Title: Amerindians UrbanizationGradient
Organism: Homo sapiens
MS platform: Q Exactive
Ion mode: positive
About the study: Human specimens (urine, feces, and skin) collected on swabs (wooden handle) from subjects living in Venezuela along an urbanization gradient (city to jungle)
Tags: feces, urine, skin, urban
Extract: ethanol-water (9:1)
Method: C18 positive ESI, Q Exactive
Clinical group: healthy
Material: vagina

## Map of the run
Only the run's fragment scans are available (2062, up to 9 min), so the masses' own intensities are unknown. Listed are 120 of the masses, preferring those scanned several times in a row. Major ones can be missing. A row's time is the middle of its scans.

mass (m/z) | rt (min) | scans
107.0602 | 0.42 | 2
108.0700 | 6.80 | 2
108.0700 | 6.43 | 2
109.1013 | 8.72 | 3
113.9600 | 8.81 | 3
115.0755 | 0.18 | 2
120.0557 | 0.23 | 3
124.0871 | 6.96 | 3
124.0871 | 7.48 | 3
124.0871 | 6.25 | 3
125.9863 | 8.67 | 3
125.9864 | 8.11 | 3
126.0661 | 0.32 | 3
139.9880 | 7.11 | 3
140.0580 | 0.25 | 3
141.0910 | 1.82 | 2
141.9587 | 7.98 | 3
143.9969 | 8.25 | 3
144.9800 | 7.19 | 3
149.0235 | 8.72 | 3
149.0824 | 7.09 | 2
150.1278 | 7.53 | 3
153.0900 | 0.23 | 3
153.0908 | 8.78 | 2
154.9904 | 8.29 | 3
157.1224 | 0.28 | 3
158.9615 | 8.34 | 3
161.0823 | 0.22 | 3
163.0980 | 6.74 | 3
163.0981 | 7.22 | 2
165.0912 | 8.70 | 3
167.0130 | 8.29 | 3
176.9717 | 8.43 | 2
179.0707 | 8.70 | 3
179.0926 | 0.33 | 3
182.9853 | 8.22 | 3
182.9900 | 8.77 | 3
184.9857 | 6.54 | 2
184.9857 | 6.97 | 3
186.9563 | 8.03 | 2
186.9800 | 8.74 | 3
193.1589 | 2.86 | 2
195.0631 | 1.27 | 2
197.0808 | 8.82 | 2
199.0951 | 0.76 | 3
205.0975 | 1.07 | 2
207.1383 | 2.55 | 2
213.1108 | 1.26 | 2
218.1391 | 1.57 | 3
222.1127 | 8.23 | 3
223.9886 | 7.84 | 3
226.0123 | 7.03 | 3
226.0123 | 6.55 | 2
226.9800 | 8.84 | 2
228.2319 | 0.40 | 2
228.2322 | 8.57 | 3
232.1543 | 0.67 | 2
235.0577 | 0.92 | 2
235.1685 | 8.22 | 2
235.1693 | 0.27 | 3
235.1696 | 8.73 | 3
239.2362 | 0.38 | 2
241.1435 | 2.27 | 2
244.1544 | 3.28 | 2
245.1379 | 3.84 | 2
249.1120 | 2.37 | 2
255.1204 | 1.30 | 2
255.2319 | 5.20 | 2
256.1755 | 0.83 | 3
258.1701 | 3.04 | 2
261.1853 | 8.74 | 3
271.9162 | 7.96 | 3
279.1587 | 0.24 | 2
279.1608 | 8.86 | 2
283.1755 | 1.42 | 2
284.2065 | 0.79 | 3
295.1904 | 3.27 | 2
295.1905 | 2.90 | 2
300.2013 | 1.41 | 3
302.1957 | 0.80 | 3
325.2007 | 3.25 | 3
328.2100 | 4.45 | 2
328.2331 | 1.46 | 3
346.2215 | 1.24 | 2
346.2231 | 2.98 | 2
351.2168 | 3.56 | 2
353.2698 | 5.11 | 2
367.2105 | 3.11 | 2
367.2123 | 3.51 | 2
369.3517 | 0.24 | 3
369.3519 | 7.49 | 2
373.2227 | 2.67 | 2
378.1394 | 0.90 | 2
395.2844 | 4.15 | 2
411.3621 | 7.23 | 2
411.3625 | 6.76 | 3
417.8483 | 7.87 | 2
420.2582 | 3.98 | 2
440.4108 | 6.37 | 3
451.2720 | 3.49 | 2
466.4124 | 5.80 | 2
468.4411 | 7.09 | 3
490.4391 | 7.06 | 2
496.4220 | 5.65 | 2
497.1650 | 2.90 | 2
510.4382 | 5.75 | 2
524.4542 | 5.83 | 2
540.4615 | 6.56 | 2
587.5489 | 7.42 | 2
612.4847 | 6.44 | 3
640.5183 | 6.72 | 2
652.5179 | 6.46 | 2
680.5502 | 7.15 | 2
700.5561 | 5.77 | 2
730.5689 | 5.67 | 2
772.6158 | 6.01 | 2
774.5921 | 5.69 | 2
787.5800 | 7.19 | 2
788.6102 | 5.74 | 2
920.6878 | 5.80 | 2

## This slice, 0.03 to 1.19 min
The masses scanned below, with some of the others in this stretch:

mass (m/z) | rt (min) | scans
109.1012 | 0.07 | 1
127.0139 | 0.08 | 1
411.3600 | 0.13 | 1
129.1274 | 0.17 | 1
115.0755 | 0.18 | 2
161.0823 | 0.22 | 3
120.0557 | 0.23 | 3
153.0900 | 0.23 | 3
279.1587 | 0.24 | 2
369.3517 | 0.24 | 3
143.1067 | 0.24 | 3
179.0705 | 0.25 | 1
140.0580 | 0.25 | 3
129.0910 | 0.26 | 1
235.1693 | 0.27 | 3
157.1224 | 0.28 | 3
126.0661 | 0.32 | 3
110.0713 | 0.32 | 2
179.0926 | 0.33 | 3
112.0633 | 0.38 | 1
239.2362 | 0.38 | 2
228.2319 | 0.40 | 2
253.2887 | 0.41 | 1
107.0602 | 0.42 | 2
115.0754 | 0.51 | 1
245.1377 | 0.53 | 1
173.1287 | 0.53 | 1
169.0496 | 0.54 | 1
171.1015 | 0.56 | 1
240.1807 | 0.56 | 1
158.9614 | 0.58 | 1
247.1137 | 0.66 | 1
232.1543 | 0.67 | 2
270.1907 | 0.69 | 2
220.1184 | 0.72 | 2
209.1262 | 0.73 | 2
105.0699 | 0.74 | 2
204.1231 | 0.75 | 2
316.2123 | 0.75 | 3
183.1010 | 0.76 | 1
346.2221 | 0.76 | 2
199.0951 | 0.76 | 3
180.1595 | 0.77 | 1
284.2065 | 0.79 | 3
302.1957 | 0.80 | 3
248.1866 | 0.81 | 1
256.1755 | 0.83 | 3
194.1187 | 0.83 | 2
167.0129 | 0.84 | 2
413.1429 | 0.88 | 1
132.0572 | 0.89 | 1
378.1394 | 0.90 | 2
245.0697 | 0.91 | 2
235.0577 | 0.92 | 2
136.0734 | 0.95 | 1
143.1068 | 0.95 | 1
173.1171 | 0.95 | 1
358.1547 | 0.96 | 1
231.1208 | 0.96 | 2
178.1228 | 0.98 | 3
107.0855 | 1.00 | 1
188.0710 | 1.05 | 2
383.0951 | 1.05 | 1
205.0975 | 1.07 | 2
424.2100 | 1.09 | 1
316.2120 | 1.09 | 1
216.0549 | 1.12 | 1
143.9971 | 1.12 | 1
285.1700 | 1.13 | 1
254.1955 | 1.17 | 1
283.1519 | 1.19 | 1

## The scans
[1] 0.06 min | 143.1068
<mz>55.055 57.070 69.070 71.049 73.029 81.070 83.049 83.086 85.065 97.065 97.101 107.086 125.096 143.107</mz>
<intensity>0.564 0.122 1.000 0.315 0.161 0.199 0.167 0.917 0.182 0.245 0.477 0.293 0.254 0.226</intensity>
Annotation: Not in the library, but it fragments like Allyl hexanoate (C=CCOC(=O)CCCCC) offset by -14.0157 = -CH2. Ion C8H15O2+, neutral C8H14O2. Probably one CH2 fewer (demethylated form or lower homolog); the site is not known. The scaffold is a hypothesis.
Assigned peaks:
143.107 C8H15O2+ precursor
125.096 C8H13O+ loss of H2O
107.086 C8H11+ loss of 2 H2O
97.101 C7H13+ loss of CH2O2
97.065 C6H9O+ loss of C2H6O
85.065 C5H9O+ loss of C3H6O
83.086 C6H11+ loss of C2H4O2
83.049 C5H7O+ loss of C3H8O
81.070 C6H9+ loss of C2H6O2
73.029 C3H5O2+ loss of C5H10
71.049 C4H7O+ loss of C4H8O
69.070 C5H9+ loss of C3H6O2
57.070 C4H9+ loss of C4H6O2
55.055 C4H7+ loss of C4H8O2

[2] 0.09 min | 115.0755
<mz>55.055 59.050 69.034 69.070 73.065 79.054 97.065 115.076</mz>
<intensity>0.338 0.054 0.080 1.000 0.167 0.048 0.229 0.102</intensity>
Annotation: Ion C6H11O2+, likely [M+H]+ of C6H10O2; structure open. Class: Lactones.
Assigned peaks:
115.076 C6H11O2+ precursor
97.065 C6H9O+ loss of H2O
79.054 C6H7+ loss of 2 H2O
73.065 C4H9O+ loss of C2H2O
69.070 C5H9+ loss of CH2O2
69.034 C4H5O+ loss of C2H6O
59.050 C3H7O+ loss of C3H4O
55.055 C4H7+ loss of C2H4O2

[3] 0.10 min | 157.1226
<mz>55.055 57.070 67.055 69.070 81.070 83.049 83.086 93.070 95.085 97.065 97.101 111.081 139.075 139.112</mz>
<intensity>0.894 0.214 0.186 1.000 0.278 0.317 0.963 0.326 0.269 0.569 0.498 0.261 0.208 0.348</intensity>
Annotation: Ion C9H17O2+, likely [M+H]+ of C9H16O2; structure open.
Possible structures for C9H16O2 [M+H]+ (probability):
Hept-trans-2-en-1-yl acetate, CCCCC=CCOC(C)=O 0.07
hex-2-en-1-yl propanoate, CCCC=CCOC(=O)CC 0.06
Delta-nonalactone, CCCCC1CCCC(=O)O1 0.04
Allyl hexanoate, C=CCOC(=O)CCCCC 0.03
none of these 0.80
Assigned peaks:
139.112 C9H15O+ loss of H2O
111.081 C7H11O+ loss of C2H6O
97.101 C7H13+ loss of C2H4O2
97.065 C6H9O+ loss of C3H8O
95.085 C7H11+ loss of C2H6O2
93.070 C7H9+
83.086 C6H11+ loss of C3H6O2
83.049 C5H7O+ loss of C4H10O
81.070 C6H9+ loss of C3H8O2
69.070 C5H9+ loss of C4H8O2
67.055 C5H7+ loss of C4H10O2
57.070 C4H9+ loss of C5H8O2
55.055 C4H7+ loss of C5H10O2

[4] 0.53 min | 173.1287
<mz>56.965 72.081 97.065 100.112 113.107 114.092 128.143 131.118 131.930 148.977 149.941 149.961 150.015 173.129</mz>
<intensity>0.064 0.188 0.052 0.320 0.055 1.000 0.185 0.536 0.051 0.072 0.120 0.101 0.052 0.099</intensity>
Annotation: Ion C8H17N2O2+, likely [M+H]+ of C8H16N2O2; structure open. Class: Carboxylic acids and derivatives.
Assigned peaks:
173.129 C8H17N2O2+ precursor
131.118 C6H15N2O+ loss of C2H2O
114.092 C6H12NO+ loss of C2H5NO
113.107 C6H13N2+ loss of C2H4O2
100.112 C6H14N+ loss of C2H3NO2
97.065 C6H9O+ loss of C2H8N2O
72.081 C4H10N+ loss of C4H7NO2

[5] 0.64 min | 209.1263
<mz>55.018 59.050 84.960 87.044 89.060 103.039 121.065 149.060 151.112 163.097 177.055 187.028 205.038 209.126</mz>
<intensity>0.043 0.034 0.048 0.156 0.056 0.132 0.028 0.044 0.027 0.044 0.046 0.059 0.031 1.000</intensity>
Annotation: [M+Na]+ of C9H18N2O2; best candidate, uncertain: N-(5-acetamidopentyl)acetamide, CC(=O)NCCCCCNC(C)=O. Class: Carboxylic acids and derivatives. This ion alone may not settle the call.
Assigned peaks:
209.126 C9H18N2NaO2+ precursor
121.065 C8H9O+
87.044 C4H7O2+ loss of C5H11N2Na
59.050 C3H7O+ loss of C6H11N2NaO
55.018 C3H3O+ loss of C6H15N2NaO

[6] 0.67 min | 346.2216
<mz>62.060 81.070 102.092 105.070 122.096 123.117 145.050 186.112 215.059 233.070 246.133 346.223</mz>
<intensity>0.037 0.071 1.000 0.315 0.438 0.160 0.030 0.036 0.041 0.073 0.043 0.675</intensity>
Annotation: Ion C17H32NO6+, likely [M+H]+ of C17H31NO6; structure open. A better scan would help confirm this.
Possible structures for C17H31NO6 [M+H]+ (probability):
CC1(C)CC(OC(=O)CCC(=O)OCCO)CC(C)(C)N1CCO (in silico) 0.11
CC1(C)CC(OCCOC(=O)CCC(=O)O)CC(C)(C)N1CCO (in silico) 0.04
none of these 0.85
Assigned peaks:
346.223 C17H32NO6+ precursor
246.133 C11H20NO5+ loss of C6H12O
123.117 C9H15+
122.096 C8H12N+
105.070 C8H9+
102.092 C5H12NO+
81.070 C6H9+

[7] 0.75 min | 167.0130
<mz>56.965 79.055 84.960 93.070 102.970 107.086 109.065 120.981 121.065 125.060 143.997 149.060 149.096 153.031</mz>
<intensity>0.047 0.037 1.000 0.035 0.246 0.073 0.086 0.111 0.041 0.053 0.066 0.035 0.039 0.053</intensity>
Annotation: Reads as inorganic or metal-containing ion.

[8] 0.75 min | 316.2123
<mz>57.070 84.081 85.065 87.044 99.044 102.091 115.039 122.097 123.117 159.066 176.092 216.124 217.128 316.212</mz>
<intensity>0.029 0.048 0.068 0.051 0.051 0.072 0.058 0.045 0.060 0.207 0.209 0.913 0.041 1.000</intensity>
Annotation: [M+H]+ of C16H29NO5; best candidate, uncertain: COC(=O)CCC(=O)OCCN1C(C)(C)CC(O)CC1(C)C.
Possible structures for C16H29NO5 [M+H]+ (probability):
COC(=O)CCC(=O)OCCN1C(C)(C)CC(O)CC1(C)C 0.65
C=C(CC(=O)OC)OOCCN1C(C)(C)CC(O)CC1(C)C 0.06
COC(=O)CCC(=O)OCCN1C(C)(C)CCC(O)C1(C)C 0.03
none of these 0.26
Assigned peaks:
316.212 C16H30NO5+ precursor
216.124 C10H18NO4+ loss of C6H12O
176.092 C7H14NO4+ loss of C9H16O
159.066 C7H11O4+ loss of C9H19NO
123.117 C9H15+ loss of C7H15NO5
122.097 C8H12N+ loss of C8H18O5
115.039 C5H7O3+
102.091 C5H12NO+
99.044 C5H7O2+
87.044 C4H7O2+
85.065 C5H9O+
84.081 C5H10N+

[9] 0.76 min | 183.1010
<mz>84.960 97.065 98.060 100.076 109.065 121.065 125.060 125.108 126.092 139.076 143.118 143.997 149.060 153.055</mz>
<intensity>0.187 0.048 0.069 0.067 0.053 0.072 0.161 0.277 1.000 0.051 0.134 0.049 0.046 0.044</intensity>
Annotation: Composition C10H15O3+; not identified further. A better scan would help confirm this. Some main peaks are unassigned, so the spectrum may be mixed.

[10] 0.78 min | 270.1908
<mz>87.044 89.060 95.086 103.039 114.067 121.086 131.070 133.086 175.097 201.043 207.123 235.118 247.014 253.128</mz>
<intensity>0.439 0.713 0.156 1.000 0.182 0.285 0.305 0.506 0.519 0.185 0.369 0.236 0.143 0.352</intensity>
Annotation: No confident match or formula.

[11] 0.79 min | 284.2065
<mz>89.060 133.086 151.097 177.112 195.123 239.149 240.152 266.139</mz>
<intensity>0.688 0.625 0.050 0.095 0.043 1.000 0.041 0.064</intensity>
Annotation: [M+NH4]+ of C12H26O6; best candidate, uncertain: 3,6,9,12,15-Pentaoxaheptadecan-1-ol, CCOCCOCCOCCOCCOCCO.
Possible structures for C12H26O6 [M+NH4]+ (probability):
3,6,9,12,15-Pentaoxaheptadecan-1-ol, CCOCCOCCOCCOCCOCCO 0.55
none of these 0.45
Assigned peaks:
239.149 C10H23O6+ loss of C2H7N
195.123 C8H19O5+ loss of C4H11NO
151.097 C6H15O4+ loss of C6H15NO2
133.086 C6H13O3+
89.060 C4H9O2+

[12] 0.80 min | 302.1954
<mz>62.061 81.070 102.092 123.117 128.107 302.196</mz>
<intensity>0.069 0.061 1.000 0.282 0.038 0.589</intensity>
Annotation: [M+H]+ of C15H27NO5; best candidate, uncertain: CC1(C)CC(OC(=O)CCC(=O)O)CC(C)(C)N1CCO.
Possible structures for C15H27NO5 [M+H]+ (probability):
CC1(C)CC(OC(=O)CCC(=O)O)CC(C)(C)N1CCO 0.65
CC1(C)CC(O)CC(C)(C)N1CCOC(=O)CCC(=O)O 0.05
CCON1C(C)(C)CC(OC(=O)CCC(=O)O)CC1(C)C 0.04
CC(O)N1C(C)(C)CC(OC(=O)CCC(=O)O)CC1(C)C 0.03
none of these 0.23
Assigned peaks:
302.196 C15H28NO5+ precursor
123.117 C9H15+ loss of C6H13NO5
102.092 C5H12NO+
81.070 C6H9+
62.061 C2H8NO+

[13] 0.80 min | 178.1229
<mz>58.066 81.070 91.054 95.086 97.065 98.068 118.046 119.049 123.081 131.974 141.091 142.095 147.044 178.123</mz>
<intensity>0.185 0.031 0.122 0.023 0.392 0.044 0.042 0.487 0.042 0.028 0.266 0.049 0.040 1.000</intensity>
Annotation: Best ion formula, uncertain: C11H16NO+.
Assigned peaks:
178.123 C11H16NO+ precursor
123.081 C8H11O+ loss of C3H5N
119.049 C8H7O+ loss of C3H9N
97.065 C6H9O+ loss of C5H7N
95.086 C7H11+ loss of C4H5NO
91.054 C7H7+ loss of C4H9NO
81.070 C6H9+ loss of C5H7NO
58.066 C3H8N+ loss of C8H8O

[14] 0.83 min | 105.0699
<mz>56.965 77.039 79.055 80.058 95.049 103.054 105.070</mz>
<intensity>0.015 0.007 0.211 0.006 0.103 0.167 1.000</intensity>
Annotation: Composition C8H9+; not identified further. May be an in-source fragment.

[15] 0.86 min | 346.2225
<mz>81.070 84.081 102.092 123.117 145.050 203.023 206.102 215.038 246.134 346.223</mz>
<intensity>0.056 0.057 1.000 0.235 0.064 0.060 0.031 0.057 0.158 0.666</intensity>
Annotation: Ion C17H32NO6+, likely [M+H]+ of C17H31NO6; structure open.
Possible structures for C17H31NO6 [M+H]+ (probability):
CC1(C)CC(OC(=O)CCC(=O)OCCO)CC(C)(C)N1CCO (in silico) 0.16
CC1(C)CC(OCCOC(=O)CCC(=O)O)CC(C)(C)N1CCO (in silico) 0.05
none of these 0.79
Assigned peaks:
346.223 C17H32NO6+ precursor
246.134 C11H20NO5+ loss of C6H12O
145.050 C6H9O4+
123.117 C9H15+
102.092 C5H12NO+
84.081 C5H10N+
81.070 C6H9+

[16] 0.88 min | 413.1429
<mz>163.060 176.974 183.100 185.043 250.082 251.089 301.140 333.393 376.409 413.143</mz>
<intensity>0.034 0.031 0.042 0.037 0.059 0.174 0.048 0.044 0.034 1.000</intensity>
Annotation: Ion C17H26NaO10+, likely [M+Na]+ of C17H26O10; structure open.
Assigned peaks:
413.143 C17H26NaO10+ precursor
301.140 C16H22NaO4+ loss of CH4O6
251.089 C11H16NaO5+ loss of C6H10O5
250.082 C11H15NaO5+•
185.043 C6H10NaO5+
183.100 C8H16NaO3+
163.060 C6H11O5+

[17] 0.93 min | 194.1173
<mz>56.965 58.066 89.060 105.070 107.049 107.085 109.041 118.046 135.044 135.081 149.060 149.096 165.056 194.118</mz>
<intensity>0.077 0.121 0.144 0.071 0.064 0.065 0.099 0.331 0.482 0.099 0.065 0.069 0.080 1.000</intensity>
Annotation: Ion C11H16NO2+, likely [M+H]+ of C11H15NO2; structure open.
Assigned peaks:
194.118 C11H16NO2+ precursor
149.096 C10H13O+ loss of CH3NO
149.060 C9H9O2+ loss of C2H7N
135.081 C9H11O+ loss of C2H5NO
135.044 C8H7O2+ loss of C3H9N
107.085 C8H11+ loss of C3H5NO2
107.049 C7H7O+ loss of C4H9NO
105.070 C8H9+ loss of C3H7NO2
58.066 C3H8N+ loss of C8H8O2

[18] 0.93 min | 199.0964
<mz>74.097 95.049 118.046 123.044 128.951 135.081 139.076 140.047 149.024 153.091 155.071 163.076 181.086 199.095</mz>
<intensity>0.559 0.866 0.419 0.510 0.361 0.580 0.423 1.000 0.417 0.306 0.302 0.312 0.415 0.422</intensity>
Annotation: Ion C10H15O4+, likely [M+H]+ of C10H14O4; structure open. A better scan would help confirm this.
Assigned peaks:
199.095 C10H15O4+ precursor
181.086 C10H13O3+ loss of H2O
163.076 C10H11O2+ loss of 2 H2O
155.071 C8H11O3+ loss of C2H4O
153.091 C9H13O2+ loss of CH2O2
140.047 C7H8O3+•
139.076 C8H11O2+ loss of C2H4O2
135.081 C9H11O+ loss of CH2O2 + H2O
123.044 C7H7O2+ loss of C3H8O2
95.049 C6H7O+ loss of C4H8O3

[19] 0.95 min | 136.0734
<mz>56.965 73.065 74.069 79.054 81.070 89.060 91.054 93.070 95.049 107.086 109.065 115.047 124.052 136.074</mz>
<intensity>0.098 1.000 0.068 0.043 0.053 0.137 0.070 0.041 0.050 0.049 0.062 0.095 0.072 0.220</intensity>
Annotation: Composition C6H11NNaO+; not identified further. This ion alone may not settle the call.
Assigned peaks:
136.074 C6H11NNaO+ precursor
95.049 C6H7O+
81.070 C6H9+ loss of H2NNaO
79.054 C6H7+
73.065 C4H9O+ loss of C2H2NNa

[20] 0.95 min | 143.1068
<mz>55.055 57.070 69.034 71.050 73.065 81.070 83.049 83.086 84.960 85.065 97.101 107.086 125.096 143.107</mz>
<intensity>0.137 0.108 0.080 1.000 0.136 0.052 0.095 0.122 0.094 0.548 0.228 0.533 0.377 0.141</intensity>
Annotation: Ion C8H15O2+, likely [M+H]+ of C8H14O2; structure open.
Assigned peaks:
143.107 C8H15O2+ precursor
125.096 C8H13O+ loss of H2O
107.086 C8H11+ loss of 2 H2O
97.101 C7H13+ loss of CH2O2
85.065 C5H9O+ loss of C3H6O
83.086 C6H11+ loss of C2H4O2
83.049 C5H7O+ loss of C3H8O
81.070 C6H9+ loss of C2H6O2
73.065 C4H9O+ loss of C4H6O
71.050 C4H7O+ loss of C4H8O
69.034 C4H5O+ loss of C4H10O
57.070 C4H9+ loss of C4H6O2
55.055 C4H7+ loss of C4H8O2

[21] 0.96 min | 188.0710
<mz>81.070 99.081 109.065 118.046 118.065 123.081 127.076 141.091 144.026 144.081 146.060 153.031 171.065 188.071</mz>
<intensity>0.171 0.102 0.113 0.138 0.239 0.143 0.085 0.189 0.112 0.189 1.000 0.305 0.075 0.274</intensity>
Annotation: Composition C11H10NO2+; not identified further.
Assigned peaks:
188.071 C11H10NO2+ precursor
146.060 C9H8NO+ loss of C2H2O
144.081 C10H10N+ loss of CO2
118.065 C8H8N+ loss of C3H2O2

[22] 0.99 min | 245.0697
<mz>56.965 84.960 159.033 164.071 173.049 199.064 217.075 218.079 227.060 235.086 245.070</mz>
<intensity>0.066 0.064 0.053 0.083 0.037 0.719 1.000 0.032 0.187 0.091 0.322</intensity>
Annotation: Reads as metal adduct ion.

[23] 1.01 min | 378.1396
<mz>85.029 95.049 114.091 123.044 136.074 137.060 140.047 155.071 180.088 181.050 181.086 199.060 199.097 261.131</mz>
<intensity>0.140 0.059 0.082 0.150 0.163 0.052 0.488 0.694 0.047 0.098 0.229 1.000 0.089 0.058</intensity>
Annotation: Composition C15H24NO10+; not identified further. Class: Tannins.
Assigned peaks:
199.097 C10H15O4+ loss of C5H9NO6
199.060 C9H11O5+ loss of C6H13NO5
181.086 C10H13O3+ loss of C5H11NO7
181.050 C9H9O4+ loss of C6H15NO6
180.088 C6H14NO5+ loss of C9H10O5
155.071 C8H11O3+
140.047 C7H8O3+•
137.060 C8H9O2+
123.044 C7H7O2+
95.049 C6H7O+
85.029 C4H5O2+

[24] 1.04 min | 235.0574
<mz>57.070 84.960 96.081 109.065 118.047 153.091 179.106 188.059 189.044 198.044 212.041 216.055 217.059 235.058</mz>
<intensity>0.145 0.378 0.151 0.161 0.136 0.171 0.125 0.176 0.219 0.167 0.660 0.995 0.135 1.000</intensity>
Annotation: Best ion formula, uncertain: C10H12NaO5+. A better scan would help confirm this. Some main peaks are unassigned, so the spectrum may be mixed.

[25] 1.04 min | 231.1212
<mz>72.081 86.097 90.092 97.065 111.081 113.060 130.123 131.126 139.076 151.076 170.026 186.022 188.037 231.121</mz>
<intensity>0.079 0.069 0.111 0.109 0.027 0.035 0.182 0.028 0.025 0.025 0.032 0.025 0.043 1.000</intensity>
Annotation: Low-mass fragments fit 111.081 C7H11O+, 97.065 C6H9O+, 90.092 C4H12NO+, 86.097 C5H12N+, 72.081 C4H10N+. Often a marker: 86.097 (leucine or isoleucine immonium); isomers are possible.

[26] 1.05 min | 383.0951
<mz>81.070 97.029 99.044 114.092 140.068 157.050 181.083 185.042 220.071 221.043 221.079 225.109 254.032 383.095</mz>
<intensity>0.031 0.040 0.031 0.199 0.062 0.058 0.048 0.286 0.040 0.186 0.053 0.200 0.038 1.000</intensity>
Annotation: Composition C15H20NaO10+; not identified further.
Assigned peaks:
383.095 C15H20NaO10+ precursor
221.079 C10H14NaO4+ loss of C5H6O6
221.043 C9H10NaO5+ loss of C6H10O5
220.071 C10H13NaO4+•
185.042 C6H10NaO5+ loss of C9H10O5
181.083 C8H14NaO3+
157.050 C7H9O4+
99.044 C5H7O2+
97.029 C5H5O2+
81.070 C6H9+

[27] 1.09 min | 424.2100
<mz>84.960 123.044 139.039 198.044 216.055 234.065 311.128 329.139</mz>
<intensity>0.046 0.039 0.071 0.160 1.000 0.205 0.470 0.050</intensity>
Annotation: Formula candidates: C23H31NNaO5+, score 0.09.

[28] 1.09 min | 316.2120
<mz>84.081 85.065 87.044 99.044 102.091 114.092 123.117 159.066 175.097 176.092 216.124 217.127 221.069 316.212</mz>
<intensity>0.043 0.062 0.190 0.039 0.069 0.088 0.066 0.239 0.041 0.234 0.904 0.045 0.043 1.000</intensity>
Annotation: [M+H]+ of C16H29NO5; best candidate, uncertain: COC(=O)CCC(=O)OCCN1C(C)(C)CC(O)CC1(C)C.
Possible structures for C16H29NO5 [M+H]+ (probability):
COC(=O)CCC(=O)OCCN1C(C)(C)CC(O)CC1(C)C 0.63
C=C(CC(=O)OC)OOCCN1C(C)(C)CC(O)CC1(C)C 0.06
COC(=O)CCC(=O)OCCN1C(C)(C)CCC(O)C1(C)C 0.03
none of these 0.28
Assigned peaks:
316.212 C16H30NO5+ precursor
216.124 C10H18NO4+ loss of C6H12O
176.092 C7H14NO4+ loss of C9H16O
175.097 C8H15O4+ loss of C8H15NO
159.066 C7H11O4+ loss of C9H19NO
123.117 C9H15+ loss of C7H15NO5
114.092 C6H12NO+
102.091 C5H12NO+
99.044 C5H7O2+
87.044 C4H7O2+
85.065 C5H9O+
84.081 C5H10N+

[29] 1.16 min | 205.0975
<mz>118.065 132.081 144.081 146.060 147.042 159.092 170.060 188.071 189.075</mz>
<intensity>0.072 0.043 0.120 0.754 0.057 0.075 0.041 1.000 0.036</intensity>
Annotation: [M+H]+, C11H12N2O2, NC(Cc1c[nH]c2ccccc12)C(=O)O, Tryptophan [level 2] Could also be O=C(O)CNCc1c[nH]c2ccccc12. Belongs to Organoheterocyclic compounds / Indoles and derivatives.
Assigned peaks:
188.071 C11H10NO2+ loss of NH3
170.060 C11H8NO+ loss of H2O + NH3
159.092 C10H11N2+ loss of CH2O2
146.060 C9H8NO+ loss of C2H5NO
144.081 C10H10N+ loss of CH3NO2
132.081 C9H10N+ loss of C2H3NO2
118.065 C8H8N+ loss of C3H5NO2

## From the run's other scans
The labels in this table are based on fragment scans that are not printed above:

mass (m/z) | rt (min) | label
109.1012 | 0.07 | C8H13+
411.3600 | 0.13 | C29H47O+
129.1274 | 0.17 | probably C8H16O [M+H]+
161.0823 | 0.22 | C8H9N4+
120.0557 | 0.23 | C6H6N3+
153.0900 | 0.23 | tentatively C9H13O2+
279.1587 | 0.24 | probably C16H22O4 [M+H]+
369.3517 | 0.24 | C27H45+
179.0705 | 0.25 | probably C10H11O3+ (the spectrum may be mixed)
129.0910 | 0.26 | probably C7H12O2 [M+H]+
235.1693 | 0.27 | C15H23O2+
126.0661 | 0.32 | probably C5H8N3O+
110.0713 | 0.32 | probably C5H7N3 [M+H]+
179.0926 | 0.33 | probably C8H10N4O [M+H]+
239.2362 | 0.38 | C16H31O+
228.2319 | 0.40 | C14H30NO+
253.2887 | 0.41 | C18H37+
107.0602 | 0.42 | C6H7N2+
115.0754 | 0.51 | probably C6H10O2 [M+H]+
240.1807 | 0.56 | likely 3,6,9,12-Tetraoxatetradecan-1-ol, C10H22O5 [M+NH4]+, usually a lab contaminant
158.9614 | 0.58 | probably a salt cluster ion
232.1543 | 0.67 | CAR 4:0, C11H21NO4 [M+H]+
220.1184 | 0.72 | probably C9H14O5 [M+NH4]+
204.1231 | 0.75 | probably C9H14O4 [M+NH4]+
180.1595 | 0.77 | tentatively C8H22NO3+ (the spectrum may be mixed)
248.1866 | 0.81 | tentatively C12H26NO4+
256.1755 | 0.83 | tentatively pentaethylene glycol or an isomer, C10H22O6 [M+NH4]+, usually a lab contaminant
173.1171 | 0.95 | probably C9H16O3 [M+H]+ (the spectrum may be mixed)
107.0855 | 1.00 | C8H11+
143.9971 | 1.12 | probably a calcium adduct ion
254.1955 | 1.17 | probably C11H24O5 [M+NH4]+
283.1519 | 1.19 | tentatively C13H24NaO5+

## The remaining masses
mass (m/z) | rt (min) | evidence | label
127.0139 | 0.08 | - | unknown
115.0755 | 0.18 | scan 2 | probably C6H10O2 [M+H]+
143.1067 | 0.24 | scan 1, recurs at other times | C8H15O2+ (perhaps background, or a peak's tail)
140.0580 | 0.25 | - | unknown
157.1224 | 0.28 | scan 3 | probably C9H16O2 [M+H]+
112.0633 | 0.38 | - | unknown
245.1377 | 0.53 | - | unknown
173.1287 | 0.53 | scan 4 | probably C8H16N2O2 [M+H]+
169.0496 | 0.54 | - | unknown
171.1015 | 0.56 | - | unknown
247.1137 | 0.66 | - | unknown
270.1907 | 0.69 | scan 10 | unknown
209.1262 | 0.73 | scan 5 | tentatively N-(5-acetamidopentyl)acetamide, C9H18N2O2 [M+Na]+
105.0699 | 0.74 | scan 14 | probably C8H9+
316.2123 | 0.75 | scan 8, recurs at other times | tentatively COC(=O)CCC(=O)OCCN1C(C)(C)CC(O)CC1(C)C, C16H29NO5 [M+H]+, usually a lab contaminant (perhaps background, or a peak's tail)
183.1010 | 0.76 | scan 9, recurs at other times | probably C10H15O3+ (the spectrum may be mixed) (perhaps background, or a peak's tail)
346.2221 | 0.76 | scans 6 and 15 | probably C17H31NO6 [M+H]+
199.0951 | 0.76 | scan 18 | probably C10H14O4 [M+H]+
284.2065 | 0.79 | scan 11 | tentatively 3,6,9,12,15-Pentaoxaheptadecan-1-ol, C12H26O6 [M+NH4]+, usually a lab contaminant
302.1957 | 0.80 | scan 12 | tentatively CC1(C)CC(OC(=O)CCC(=O)O)CC(C)(C)N1CCO, C15H27NO5 [M+H]+, usually a lab contaminant
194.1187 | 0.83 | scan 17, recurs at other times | probably C11H15NO2 [M+H]+ (perhaps background, or a peak's tail)
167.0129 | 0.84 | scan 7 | probably an inorganic or metal-containing ion
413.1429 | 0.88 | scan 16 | probably C17H26O10 [M+Na]+
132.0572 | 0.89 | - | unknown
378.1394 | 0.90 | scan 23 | C15H24NO10+
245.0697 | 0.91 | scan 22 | probably a metal adduct ion
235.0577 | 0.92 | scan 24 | tentatively C10H12NaO5+ (the spectrum may be mixed)
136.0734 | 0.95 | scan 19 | probably C6H11NNaO+
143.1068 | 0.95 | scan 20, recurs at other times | probably C8H14O2 [M+H]+ (perhaps background, or a peak's tail)
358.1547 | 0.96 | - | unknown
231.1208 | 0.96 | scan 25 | unknown
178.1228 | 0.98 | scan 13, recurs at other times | tentatively C11H16NO+ (perhaps background, or a peak's tail)
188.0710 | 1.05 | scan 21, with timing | probably [M+H-NH3]+ of the molecule that gives 205.0975 (putatively Tryptophan or an isomer)
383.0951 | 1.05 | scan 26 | C15H20NaO10+
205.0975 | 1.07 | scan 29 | putatively Tryptophan or an isomer, C11H12N2O2 [M+H]+
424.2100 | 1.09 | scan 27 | unknown
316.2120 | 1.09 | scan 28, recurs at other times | tentatively COC(=O)CCC(=O)OCCN1C(C)(C)CC(O)CC1(C)C, C16H29NO5 [M+H]+, usually a lab contaminant (perhaps background, or a peak's tail)
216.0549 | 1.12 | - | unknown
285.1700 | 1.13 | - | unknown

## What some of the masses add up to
- At 1.07 min, 2 masses probably come from one molecule, putatively Tryptophan or an isomer (C11H12N2O2): 205.0975 [M+H]+ and 188.0710 [M+H-NH3]+.